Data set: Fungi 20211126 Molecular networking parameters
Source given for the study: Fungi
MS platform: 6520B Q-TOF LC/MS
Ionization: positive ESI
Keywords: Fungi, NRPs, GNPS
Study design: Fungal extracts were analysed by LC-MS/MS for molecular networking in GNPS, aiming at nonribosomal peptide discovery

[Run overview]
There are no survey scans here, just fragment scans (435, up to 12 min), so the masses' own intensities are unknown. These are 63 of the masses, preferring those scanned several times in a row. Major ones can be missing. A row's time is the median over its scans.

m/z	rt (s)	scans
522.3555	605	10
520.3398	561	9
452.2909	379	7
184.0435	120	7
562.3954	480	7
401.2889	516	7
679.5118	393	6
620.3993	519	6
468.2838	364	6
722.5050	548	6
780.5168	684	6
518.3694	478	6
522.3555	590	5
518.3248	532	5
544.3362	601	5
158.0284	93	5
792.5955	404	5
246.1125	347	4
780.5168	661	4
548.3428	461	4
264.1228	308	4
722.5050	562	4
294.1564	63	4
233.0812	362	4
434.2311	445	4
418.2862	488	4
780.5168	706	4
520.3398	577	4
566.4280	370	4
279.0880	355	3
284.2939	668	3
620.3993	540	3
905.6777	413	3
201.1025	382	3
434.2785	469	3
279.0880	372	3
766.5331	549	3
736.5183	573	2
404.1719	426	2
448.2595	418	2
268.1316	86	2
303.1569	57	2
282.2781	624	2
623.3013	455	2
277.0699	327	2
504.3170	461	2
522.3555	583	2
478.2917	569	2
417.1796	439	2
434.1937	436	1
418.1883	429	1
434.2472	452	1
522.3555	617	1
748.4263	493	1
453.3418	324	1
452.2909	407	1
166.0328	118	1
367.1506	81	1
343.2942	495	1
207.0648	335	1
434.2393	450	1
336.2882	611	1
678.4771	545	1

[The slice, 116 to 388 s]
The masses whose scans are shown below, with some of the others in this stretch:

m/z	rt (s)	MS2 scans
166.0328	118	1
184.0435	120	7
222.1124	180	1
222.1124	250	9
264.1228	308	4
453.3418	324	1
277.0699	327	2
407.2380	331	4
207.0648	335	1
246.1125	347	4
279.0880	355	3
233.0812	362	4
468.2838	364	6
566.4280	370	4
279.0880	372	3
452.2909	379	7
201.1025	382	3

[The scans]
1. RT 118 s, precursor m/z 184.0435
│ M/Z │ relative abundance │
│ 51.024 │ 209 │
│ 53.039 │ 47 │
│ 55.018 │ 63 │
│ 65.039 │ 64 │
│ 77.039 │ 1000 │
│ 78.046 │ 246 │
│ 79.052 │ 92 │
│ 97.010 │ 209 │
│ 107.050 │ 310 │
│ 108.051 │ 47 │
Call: Ranked ion formulas (unconfirmed): C8H10NO2S+ 0.52. The first would be C8H9NO2S as [M+H]+. Assuming C8H10NO2S+: fragment formulas: 107.050 C7H7O+, 97.010 C5H5S+, 77.039 C6H5+, 65.039 C5H5+, 55.018 C3H3O+, 53.039 C4H5+.

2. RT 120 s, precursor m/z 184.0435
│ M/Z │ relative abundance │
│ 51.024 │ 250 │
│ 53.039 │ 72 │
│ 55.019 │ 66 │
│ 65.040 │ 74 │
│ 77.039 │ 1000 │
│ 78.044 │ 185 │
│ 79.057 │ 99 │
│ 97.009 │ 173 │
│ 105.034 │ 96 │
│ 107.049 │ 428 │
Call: Low-mass fragments fit 77.039 C6H5+, 55.019 C3H3O+, 53.039 C4H5+, 51.024 C4H3+. Ranked ion formulas (unconfirmed): C8H10NO2S+ 0.32.

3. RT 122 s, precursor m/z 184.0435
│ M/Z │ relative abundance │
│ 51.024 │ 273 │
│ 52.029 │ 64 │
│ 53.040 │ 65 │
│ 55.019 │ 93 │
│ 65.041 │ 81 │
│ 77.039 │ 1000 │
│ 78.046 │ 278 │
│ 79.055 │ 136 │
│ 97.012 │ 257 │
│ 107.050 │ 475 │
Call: Low-mass fragments fit 107.050 C7H7O+, 77.039 C6H5+, 51.024 C4H3+. Ranked ion formulas (unconfirmed): C8H10NO2S+ 0.35.

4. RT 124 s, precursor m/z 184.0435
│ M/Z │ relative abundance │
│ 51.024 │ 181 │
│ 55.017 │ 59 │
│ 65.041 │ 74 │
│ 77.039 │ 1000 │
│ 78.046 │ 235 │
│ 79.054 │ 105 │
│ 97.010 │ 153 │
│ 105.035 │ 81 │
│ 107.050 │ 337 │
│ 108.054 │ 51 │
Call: Ranked ion formulas (unconfirmed): C8H10NO2S+ 0.66. The first would be C8H9NO2S as [M+H]+. Assuming C8H10NO2S+: fragment formulas: 107.050 C7H7O+, 97.010 C5H5S+, 79.054 C6H7+, 77.039 C6H5+, 55.017 C3H3O+, 51.024 C4H3+.

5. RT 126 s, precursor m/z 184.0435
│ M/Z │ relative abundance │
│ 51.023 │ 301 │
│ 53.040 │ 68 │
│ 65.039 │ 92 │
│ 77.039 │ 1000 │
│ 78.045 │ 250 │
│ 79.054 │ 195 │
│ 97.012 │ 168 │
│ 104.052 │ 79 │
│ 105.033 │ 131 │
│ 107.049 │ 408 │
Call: Ranked ion formulas (unconfirmed): C8H10NO2S+ 0.70. The first would be C8H9NO2S as [M+H]+. Assuming C8H10NO2S+: fragments: 107.049 C7H7O+, 105.033 C7H5O+, 79.054 C6H7+, 77.039 C6H5+, 65.039 C5H5+, 51.023 C4H3+.

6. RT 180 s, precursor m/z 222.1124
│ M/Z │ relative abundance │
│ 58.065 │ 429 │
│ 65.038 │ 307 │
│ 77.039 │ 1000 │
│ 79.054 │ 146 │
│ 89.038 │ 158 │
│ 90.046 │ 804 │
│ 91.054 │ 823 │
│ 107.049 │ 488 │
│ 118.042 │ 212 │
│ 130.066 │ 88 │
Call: The ion is C12H16NO3+.
Assigned peaks: 130.066 C9H8N+; 107.049 C7H7O+; 91.054 C7H7+; 89.038 C7H5+; 79.054 C6H7+; 77.039 C6H5+; 65.038 C5H5+; 58.065 C3H8N+

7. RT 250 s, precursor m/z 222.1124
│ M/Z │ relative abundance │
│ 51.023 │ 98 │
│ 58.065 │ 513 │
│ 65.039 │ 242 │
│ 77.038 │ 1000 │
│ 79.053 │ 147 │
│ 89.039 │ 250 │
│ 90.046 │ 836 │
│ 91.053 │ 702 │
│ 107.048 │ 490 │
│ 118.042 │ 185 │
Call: The ion is C12H16NO3+.
Assigned peaks: 107.048 C7H7O+; 91.053 C7H7+; 89.039 C7H5+; 77.038 C6H5+; 65.039 C5H5+; 58.065 C3H8N+; 51.023 C4H3+

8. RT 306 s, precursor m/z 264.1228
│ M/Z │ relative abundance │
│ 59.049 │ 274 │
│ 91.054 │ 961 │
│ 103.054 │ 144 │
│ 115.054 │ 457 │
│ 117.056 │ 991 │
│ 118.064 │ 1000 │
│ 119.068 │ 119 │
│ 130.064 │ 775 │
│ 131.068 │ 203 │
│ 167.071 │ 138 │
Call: Ion C14H18NO4+, likely [M+H]+ of C14H17NO4; structure open.
Possible structures for C14H17NO4 [M+H]+ (probability): 2-indol-1-yl-6-methyloxane-3,4,5-triol, CC1OC(n2ccc3ccccc32)C(O)C(O)C1O 0.47; none of these 0.53
Assigned peaks: 167.071 C9H11O3+; 130.064 C9H8N+; 118.064 C8H8N+; 115.054 C9H7+; 103.054 C8H7+; 91.054 C7H7+; 59.049 C3H7O+

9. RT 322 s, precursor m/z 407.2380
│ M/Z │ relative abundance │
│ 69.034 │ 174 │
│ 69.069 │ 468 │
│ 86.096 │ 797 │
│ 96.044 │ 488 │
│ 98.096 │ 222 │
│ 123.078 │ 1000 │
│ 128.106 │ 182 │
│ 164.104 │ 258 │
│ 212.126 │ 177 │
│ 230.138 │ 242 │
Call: Low-mass fragments fit 98.096 C6H12N+, 86.096 C5H12N+, 69.069 C5H9+. Often a marker: 86.096 (leucine or isoleucine immonium); isomers are possible.

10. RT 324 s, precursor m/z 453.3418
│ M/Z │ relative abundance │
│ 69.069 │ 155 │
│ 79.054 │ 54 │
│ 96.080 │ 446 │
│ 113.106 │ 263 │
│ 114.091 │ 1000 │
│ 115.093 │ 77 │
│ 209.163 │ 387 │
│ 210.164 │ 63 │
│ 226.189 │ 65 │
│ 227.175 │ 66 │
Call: The ion is C24H45N4O4+. Class: Lactams.
Assigned peaks: 227.175 C12H23N2O2+; 209.163 C12H21N2O+; 114.091 C6H12NO+; 113.106 C6H13N2+; 96.080 C6H10N+; 79.054 C6H7+; 69.069 C5H9+

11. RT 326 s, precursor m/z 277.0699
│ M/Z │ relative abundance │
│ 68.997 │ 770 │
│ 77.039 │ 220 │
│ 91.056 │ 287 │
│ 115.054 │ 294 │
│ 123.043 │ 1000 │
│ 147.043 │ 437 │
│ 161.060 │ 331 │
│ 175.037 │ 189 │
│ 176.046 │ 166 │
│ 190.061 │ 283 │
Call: Ion C14H13O6+, likely [M+H]+ of C14H12O6; structure open.
Assigned peaks: 161.060 C10H9O2+; 147.043 C9H7O2+; 123.043 C7H7O2+; 115.054 C9H7+; 77.039 C6H5+; 68.997 C3HO2+

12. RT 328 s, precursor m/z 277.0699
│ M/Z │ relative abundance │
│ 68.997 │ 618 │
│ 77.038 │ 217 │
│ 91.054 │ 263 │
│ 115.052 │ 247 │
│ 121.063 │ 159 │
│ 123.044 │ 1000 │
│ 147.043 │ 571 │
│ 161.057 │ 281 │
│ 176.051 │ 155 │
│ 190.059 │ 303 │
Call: Ion C14H13O6+, likely [M+H]+ of C14H12O6; structure open.
Assigned peaks: 147.043 C9H7O2+; 123.044 C7H7O2+; 91.054 C7H7+; 77.038 C6H5+; 68.997 C3HO2+

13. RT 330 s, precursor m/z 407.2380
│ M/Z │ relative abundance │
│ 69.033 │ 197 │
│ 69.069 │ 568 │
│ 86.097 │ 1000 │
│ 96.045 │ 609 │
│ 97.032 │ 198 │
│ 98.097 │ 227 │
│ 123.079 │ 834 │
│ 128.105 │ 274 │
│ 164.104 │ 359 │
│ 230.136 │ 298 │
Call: Low-mass fragments fit 98.097 C6H12N+, 86.097 C5H12N+, 69.069 C5H9+. Often a marker: 86.097 (leucine or isoleucine immonium); isomers are possible.

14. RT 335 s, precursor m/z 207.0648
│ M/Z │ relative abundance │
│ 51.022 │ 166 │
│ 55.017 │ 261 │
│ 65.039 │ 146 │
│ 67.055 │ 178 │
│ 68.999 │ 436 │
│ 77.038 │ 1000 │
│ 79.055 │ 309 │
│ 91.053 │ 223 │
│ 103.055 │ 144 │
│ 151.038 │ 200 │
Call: Ion C11H11O4+, likely [M+H]+ of C11H10O4; structure open.
Possible structures for C11H10O4 [M+H]+ (probability): Cc1ccc2oc(CO)cc(=O)c2c1O 0.07; 7-hydroxy-3-(hydroxymethyl)-5-methylisochromen-1-one, Cc1cc(O)cc2c(=O)oc(CO)cc12 0.04; none of these 0.89
Assigned peaks: 151.038 C8H7O3+; 103.055 C8H7+; 79.055 C6H7+; 77.038 C6H5+; 67.055 C5H7+; 65.039 C5H5+; 55.017 C3H3O+; 51.022 C4H3+

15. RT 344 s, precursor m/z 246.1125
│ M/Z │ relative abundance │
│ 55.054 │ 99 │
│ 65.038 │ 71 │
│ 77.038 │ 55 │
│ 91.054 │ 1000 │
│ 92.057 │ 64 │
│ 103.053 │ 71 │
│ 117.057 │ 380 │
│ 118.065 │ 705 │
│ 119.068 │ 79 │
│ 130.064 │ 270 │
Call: Best ion formula, uncertain: C14H16NO3+.
Assigned peaks: 130.064 C9H8N+; 118.065 C8H8N+; 103.053 C8H7+; 91.054 C7H7+; 77.038 C6H5+; 65.038 C5H5+; 55.054 C4H7+

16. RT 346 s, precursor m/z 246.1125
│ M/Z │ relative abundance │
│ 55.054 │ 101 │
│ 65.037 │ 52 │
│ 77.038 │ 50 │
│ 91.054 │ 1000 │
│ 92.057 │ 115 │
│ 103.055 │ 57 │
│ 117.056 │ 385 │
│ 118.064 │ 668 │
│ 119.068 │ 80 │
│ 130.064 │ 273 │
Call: Best ion formula, uncertain: C14H16NO3+.
Assigned peaks: 130.064 C9H8N+; 103.055 C8H7+; 91.054 C7H7+; 77.038 C6H5+; 65.037 C5H5+; 55.054 C4H7+

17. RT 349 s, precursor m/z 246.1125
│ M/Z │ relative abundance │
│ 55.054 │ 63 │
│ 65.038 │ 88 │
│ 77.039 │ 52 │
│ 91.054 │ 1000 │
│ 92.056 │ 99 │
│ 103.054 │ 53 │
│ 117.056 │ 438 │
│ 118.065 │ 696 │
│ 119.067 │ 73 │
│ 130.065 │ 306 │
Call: Best ion formula, uncertain: C14H16NO3+.
Assigned peaks: 130.065 C9H8N+; 118.065 C8H8N+; 103.054 C8H7+; 91.054 C7H7+; 77.039 C6H5+; 65.038 C5H5+; 55.054 C4H7+

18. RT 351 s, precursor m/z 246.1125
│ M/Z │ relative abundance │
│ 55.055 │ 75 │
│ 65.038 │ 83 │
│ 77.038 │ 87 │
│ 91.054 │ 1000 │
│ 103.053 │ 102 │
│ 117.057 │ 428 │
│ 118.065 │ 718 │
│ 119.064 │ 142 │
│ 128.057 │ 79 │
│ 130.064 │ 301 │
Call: Best ion formula, uncertain: C14H16NO3+.
Assigned peaks: 118.065 C8H8N+; 103.053 C8H7+; 91.054 C7H7+; 77.038 C6H5+; 65.038 C5H5+; 55.055 C4H7+

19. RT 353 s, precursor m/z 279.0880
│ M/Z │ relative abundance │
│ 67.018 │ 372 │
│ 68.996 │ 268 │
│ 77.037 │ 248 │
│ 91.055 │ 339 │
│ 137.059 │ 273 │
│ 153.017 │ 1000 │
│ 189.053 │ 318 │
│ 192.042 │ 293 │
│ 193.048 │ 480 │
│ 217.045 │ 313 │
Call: Low-mass fragments fit 91.055 C7H7+. Often a marker: 91.055 (benzyl or tropylium); isomers are possible. Ranked ion formulas (unconfirmed): C12H12FN4O3+ 0.26.

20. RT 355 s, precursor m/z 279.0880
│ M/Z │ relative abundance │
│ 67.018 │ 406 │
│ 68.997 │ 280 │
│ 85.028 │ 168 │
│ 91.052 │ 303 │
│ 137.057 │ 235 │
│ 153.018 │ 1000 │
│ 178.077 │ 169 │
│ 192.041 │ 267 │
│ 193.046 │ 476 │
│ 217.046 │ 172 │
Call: Unassigned.

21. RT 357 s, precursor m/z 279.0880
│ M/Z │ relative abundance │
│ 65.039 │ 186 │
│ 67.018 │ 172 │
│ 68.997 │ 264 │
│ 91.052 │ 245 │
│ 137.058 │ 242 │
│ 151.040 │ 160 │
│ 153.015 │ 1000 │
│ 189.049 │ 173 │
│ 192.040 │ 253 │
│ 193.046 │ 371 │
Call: Low-mass fragments fit 65.039 C5H5+.

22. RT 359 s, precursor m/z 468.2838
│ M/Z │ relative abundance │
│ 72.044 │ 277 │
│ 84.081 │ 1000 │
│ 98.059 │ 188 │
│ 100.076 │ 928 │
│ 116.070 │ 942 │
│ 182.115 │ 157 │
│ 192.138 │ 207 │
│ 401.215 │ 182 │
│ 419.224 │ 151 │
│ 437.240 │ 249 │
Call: Neutral losses: CH5N to 437.240. Low-mass fragments fit 116.070 C5H10NO2+, 84.081 C5H10N+, 72.044 C3H6NO+. Often a marker: 84.081 (lysine or pipecolate immonium); isomers are possible. Ranked ion formulas (unconfirmed): C27H38N3O4+ 0.20.

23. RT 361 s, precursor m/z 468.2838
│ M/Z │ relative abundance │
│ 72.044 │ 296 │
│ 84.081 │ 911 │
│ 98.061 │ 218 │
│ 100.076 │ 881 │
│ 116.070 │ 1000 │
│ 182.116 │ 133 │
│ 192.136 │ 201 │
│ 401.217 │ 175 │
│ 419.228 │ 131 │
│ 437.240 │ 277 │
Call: Neutral losses: CH5N to 437.240. Low-mass fragments fit 116.070 C5H10NO2+, 98.061 C5H8NO+, 84.081 C5H10N+, 72.044 C3H6NO+. Often a marker: 84.081 (lysine or pipecolate immonium); isomers are possible.

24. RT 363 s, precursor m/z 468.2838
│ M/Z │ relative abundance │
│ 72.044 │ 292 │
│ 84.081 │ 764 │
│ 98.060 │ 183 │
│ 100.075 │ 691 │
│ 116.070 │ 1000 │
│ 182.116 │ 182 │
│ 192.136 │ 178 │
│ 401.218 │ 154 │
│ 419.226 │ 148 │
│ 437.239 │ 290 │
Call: Low-mass fragments fit 116.070 C5H10NO2+, 84.081 C5H10N+, 72.044 C3H6NO+. Often a marker: 84.081 (lysine or pipecolate immonium); isomers are possible. Ranked ion formulas (unconfirmed): C27H38N3O4+ 0.24.

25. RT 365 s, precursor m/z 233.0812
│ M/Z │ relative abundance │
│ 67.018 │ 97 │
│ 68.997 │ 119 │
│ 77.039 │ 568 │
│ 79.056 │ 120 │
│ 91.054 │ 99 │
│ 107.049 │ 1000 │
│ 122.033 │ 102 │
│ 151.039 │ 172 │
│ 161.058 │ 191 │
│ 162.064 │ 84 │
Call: Ion C13H13O4+, likely [M+H]+ of C13H12O4; structure open. Class: Benzopyrans.
Assigned peaks: 161.058 C10H9O2+; 151.039 C8H7O3+; 107.049 C7H7O+; 91.054 C7H7+; 77.039 C6H5+; 68.997 C3HO2+; 67.018 C4H3O+

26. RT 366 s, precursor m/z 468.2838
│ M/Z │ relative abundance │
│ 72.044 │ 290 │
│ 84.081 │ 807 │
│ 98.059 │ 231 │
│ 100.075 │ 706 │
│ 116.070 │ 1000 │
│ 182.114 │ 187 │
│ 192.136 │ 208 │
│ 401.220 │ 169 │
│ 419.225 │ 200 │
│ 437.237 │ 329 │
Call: Low-mass fragments fit 116.070 C5H10NO2+, 84.081 C5H10N+, 72.044 C3H6NO+. Often a marker: 84.081 (lysine or pipecolate immonium); isomers are possible. Ranked ion formulas (unconfirmed): C27H38N3O4+ 0.25.

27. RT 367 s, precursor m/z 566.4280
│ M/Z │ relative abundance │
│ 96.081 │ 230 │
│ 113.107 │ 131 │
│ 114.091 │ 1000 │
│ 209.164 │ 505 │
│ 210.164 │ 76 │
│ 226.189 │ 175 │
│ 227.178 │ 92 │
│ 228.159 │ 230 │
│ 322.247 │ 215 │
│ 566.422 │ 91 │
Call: [M+H]+ of C30H55N5O5; best candidate, uncertain: O=C1CCCCCNC(=O)CCCCCNC(=O)CCCCCNC(=O)CCCCCNC(=O)CCCCCN1. A better scan would help confirm this.
Possible structures for C30H55N5O5 [M+H]+ (probability): O=C1CCCCCNC(=O)CCCCCNC(=O)CCCCCNC(=O)CCCCCNC(=O)CCCCCN1 0.51; none of these 0.49
Assigned peaks: 566.422 precursor; 322.247 C18H32N3O2+; 228.159 C12H22NO3+; 227.178 C17H23+; 226.189 C12H24N3O+; 209.164 C12H21N2O+; 114.091 C6H12NO+; 113.107 C6H13N2+; 96.081 C6H10N+

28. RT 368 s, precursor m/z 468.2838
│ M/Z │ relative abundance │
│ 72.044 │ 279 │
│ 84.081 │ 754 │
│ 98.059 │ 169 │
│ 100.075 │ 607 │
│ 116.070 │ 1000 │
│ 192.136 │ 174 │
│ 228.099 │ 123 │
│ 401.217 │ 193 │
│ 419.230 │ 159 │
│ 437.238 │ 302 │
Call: Low-mass fragments fit 116.070 C5H10NO2+, 84.081 C5H10N+, 72.044 C3H6NO+. Often a marker: 84.081 (lysine or pipecolate immonium); isomers are possible.

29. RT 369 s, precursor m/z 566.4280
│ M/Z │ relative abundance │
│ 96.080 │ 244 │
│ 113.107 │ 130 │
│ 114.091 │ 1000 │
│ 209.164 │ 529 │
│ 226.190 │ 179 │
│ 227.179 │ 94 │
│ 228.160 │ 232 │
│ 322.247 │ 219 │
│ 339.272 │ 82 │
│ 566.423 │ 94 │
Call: Ion C30H56N5O5+, likely [M+H]+ of C30H55N5O5; structure open. A better scan would help confirm this.
Possible structures for C30H55N5O5 [M+H]+ (probability): O=C1CCCCCNC(=O)CCCCCNC(=O)CCCCCNC(=O)CCCCCNC(=O)CCCCCN1 0.41; none of these 0.59
Assigned peaks: 566.423 precursor; 322.247 C18H32N3O2+; 228.160 C12H22NO3+; 227.179 C17H23+; 226.190 C12H24N3O+; 209.164 C12H21N2O+; 114.091 C6H12NO+; 113.107 C6H13N2+; 96.080 C6H10N+

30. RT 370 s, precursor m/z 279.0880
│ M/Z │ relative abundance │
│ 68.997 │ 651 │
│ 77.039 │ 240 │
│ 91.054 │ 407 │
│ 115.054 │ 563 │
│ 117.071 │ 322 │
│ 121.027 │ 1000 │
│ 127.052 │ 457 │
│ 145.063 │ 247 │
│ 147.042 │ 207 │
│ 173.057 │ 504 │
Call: Low-mass fragments fit 117.071 C9H9+, 77.039 C6H5+. Ranked ion formulas (unconfirmed): C12H12FN4O3+ 0.27.

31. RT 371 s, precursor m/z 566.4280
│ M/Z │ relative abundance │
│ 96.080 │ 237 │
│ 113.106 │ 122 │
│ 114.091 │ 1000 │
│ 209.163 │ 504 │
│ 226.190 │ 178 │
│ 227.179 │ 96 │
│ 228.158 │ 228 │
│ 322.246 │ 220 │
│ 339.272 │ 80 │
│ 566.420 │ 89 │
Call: Low-mass fragments fit 113.106 C6H13N2+, 96.080 C6H10N+.

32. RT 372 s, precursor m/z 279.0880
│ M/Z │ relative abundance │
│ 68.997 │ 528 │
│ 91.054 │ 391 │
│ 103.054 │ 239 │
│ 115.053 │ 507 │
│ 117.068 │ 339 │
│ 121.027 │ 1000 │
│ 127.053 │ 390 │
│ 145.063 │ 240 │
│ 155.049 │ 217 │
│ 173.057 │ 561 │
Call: Low-mass fragments fit 103.054 C8H7+, 91.054 C7H7+. Often a marker: 91.054 (benzyl or tropylium); isomers are possible.

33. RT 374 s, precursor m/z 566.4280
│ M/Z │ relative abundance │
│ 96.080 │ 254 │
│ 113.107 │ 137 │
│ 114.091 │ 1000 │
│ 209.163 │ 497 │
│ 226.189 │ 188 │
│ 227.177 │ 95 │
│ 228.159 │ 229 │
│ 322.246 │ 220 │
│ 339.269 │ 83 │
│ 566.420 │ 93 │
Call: Low-mass fragments fit 113.107 C6H13N2+, 96.080 C6H10N+.

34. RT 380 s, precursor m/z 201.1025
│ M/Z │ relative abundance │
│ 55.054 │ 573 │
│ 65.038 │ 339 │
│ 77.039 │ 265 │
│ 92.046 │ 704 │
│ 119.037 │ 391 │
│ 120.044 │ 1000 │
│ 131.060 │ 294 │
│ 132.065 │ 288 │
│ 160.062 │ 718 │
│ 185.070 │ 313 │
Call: Ion C12H13N2O+, likely [M+H]+ of C12H12N2O; structure open. Class: Diazanaphthalenes.
Possible structures for C12H12N2O [M+H]+ (probability): O=c1c2ccccc2nc2n1CCCC2 0.21; 1-methyl-2,3-dihydro-1H-pyrrolo[2,1-b]quinazolin-9-one, CC1CCc2nc3ccccc3c(=O)n21 0.05; 1,2,3,4-tetrahydropyrido[1,2-a]quinazolin-6-one, O=c1nc2n(c3ccccc13)CCCC2 0.03; none of these 0.71
Assigned peaks: 185.070 C11H9N2O+; 131.060 C8H7N2+; 120.044 C7H6NO+; 77.039 C6H5+; 65.038 C5H5+; 55.054 C4H7+

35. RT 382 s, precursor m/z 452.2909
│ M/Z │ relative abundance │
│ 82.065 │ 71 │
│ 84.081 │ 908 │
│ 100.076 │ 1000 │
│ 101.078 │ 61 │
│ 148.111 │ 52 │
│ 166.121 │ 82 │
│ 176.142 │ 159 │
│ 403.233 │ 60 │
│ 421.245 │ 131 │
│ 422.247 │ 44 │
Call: Best ion formula, uncertain: C27H38N3O3+.
Possible structures for C27H37N3O3 [M+H]+ (probability): CNC12CN3CCCC(O)C3CC1C(C)(C)C1(C2)C(=O)Nc2c(C(=O)C=C(C)C)cccc21 (in silico) 0.05; CNC12CN3CCCCC3CC1C(C)(C)C1(C2)C(=O)Nc2c(C(=O)C3OC3(C)C)cccc21 (in silico) 0.05; none of these 0.90
Assigned peaks: 421.245 C26H33N2O3+; 176.142 C12H18N+; 166.121 C10H16NO+; 148.111 C10H14N+; 100.076 C5H10NO+; 84.081 C5H10N+; 82.065 C5H8N+

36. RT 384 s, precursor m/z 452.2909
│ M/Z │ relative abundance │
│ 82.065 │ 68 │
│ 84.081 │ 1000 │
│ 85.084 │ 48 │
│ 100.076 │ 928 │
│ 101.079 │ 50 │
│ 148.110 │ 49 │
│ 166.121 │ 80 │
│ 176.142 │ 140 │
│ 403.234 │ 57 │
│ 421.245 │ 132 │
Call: Best ion formula, uncertain: C27H38N3O3+.
Possible structures for C27H37N3O3 [M+H]+ (probability): CNC12CN3CCCC(O)C3CC1C(C)(C)C1(C2)C(=O)Nc2c(C(=O)C=C(C)C)cccc21 (in silico) 0.05; CNC12CN3CCCCC3CC1C(C)(C)C1(C2)C(=O)Nc2c(C(=O)C3OC3(C)C)cccc21 (in silico) 0.05; none of these 0.90
Assigned peaks: 421.245 C26H33N2O3+; 176.142 C12H18N+; 166.121 C10H16NO+; 100.076 C5H10NO+; 84.081 C5H10N+; 82.065 C5H8N+

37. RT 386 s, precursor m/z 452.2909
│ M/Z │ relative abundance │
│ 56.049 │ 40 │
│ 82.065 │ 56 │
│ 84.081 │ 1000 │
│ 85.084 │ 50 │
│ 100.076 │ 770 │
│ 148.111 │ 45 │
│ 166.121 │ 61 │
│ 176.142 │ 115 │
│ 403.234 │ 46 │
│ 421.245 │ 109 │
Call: Best ion formula, uncertain: C27H38N3O3+.
Possible structures for C27H37N3O3 [M+H]+ (probability): CNC12CN3CCCC(O)C3CC1C(C)(C)C1(C2)C(=O)Nc2c(C(=O)C=C(C)C)cccc21 (in silico) 0.05; CNC12CN3CCCCC3CC1C(C)(C)C1(C2)C(=O)Nc2c(C(=O)C3OC3(C)C)cccc21 (in silico) 0.05; none of these 0.90
Assigned peaks: 421.245 C26H33N2O3+; 176.142 C12H18N+; 148.111 C10H14N+; 100.076 C5H10NO+; 84.081 C5H10N+; 82.065 C5H8N+; 56.049 C3H6N+

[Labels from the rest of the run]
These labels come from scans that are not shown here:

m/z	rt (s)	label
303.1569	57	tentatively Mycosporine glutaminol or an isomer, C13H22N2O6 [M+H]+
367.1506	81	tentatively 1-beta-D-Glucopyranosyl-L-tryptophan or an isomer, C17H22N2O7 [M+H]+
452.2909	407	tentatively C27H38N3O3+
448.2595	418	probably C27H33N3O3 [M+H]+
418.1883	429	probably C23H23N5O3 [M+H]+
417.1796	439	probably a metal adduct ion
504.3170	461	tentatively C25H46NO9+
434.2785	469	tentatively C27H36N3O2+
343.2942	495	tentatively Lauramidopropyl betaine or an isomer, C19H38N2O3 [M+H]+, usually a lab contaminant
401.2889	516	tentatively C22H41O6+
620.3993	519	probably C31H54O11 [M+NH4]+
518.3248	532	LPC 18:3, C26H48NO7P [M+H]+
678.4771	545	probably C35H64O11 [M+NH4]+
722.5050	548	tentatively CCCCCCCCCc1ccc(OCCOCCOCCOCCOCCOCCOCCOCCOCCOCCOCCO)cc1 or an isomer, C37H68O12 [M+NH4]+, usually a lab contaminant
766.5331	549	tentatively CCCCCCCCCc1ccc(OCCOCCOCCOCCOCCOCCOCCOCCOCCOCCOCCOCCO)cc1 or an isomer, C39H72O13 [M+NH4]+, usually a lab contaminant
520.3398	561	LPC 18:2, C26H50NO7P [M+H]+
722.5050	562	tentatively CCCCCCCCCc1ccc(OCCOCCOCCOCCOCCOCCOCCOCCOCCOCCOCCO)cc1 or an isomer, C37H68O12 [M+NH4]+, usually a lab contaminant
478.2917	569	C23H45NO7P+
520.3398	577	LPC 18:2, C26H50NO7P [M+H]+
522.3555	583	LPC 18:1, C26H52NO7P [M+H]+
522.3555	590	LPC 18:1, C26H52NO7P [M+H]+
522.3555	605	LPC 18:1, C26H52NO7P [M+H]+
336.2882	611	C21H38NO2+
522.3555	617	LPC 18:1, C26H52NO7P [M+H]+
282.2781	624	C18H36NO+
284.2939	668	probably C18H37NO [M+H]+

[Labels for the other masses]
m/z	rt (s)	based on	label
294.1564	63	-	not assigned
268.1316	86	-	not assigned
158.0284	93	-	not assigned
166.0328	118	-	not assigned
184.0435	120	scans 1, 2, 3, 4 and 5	not assigned
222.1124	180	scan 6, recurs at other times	C12H16NO3+ (perhaps background, or a peak's tail)
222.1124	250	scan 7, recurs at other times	C12H16NO3+ (perhaps background, or a peak's tail)
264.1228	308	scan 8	probably C14H17NO4 [M+H]+
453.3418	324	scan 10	C24H45N4O4+
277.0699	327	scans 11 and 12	probably C14H12O6 [M+H]+
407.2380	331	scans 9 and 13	not assigned
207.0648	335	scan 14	probably C11H10O4 [M+H]+
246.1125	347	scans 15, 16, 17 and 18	tentatively C14H16NO3+
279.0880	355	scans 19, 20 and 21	not assigned
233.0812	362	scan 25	probably C13H12O4 [M+H]+
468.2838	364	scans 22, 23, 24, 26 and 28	not assigned
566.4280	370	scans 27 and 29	tentatively O=C1CCCCCNC(=O)CCCCCNC(=O)CCCCCNC(=O)CCCCCNC(=O)CCCCCN1, C30H55N5O5 [M+H]+, usually a lab contaminant
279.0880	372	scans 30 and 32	not assigned
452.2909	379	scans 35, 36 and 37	tentatively C27H38N3O3+
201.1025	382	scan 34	probably C12H12N2O [M+H]+
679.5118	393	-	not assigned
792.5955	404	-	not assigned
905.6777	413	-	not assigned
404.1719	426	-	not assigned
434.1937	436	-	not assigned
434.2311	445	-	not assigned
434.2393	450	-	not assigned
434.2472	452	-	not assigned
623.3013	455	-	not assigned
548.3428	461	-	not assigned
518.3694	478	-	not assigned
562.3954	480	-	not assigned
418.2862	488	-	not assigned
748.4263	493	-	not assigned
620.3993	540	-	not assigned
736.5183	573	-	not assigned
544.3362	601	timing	probably [M+Na]+ of the molecule that gives 522.3555 (LPC 18:1)
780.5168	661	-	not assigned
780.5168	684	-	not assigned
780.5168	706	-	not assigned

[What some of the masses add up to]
- At 605 s, 2 masses probably come from one molecule, LPC 18:1 (C26H52NO7P): 522.3555 [M+H]+ and 544.3362 [M+Na]+.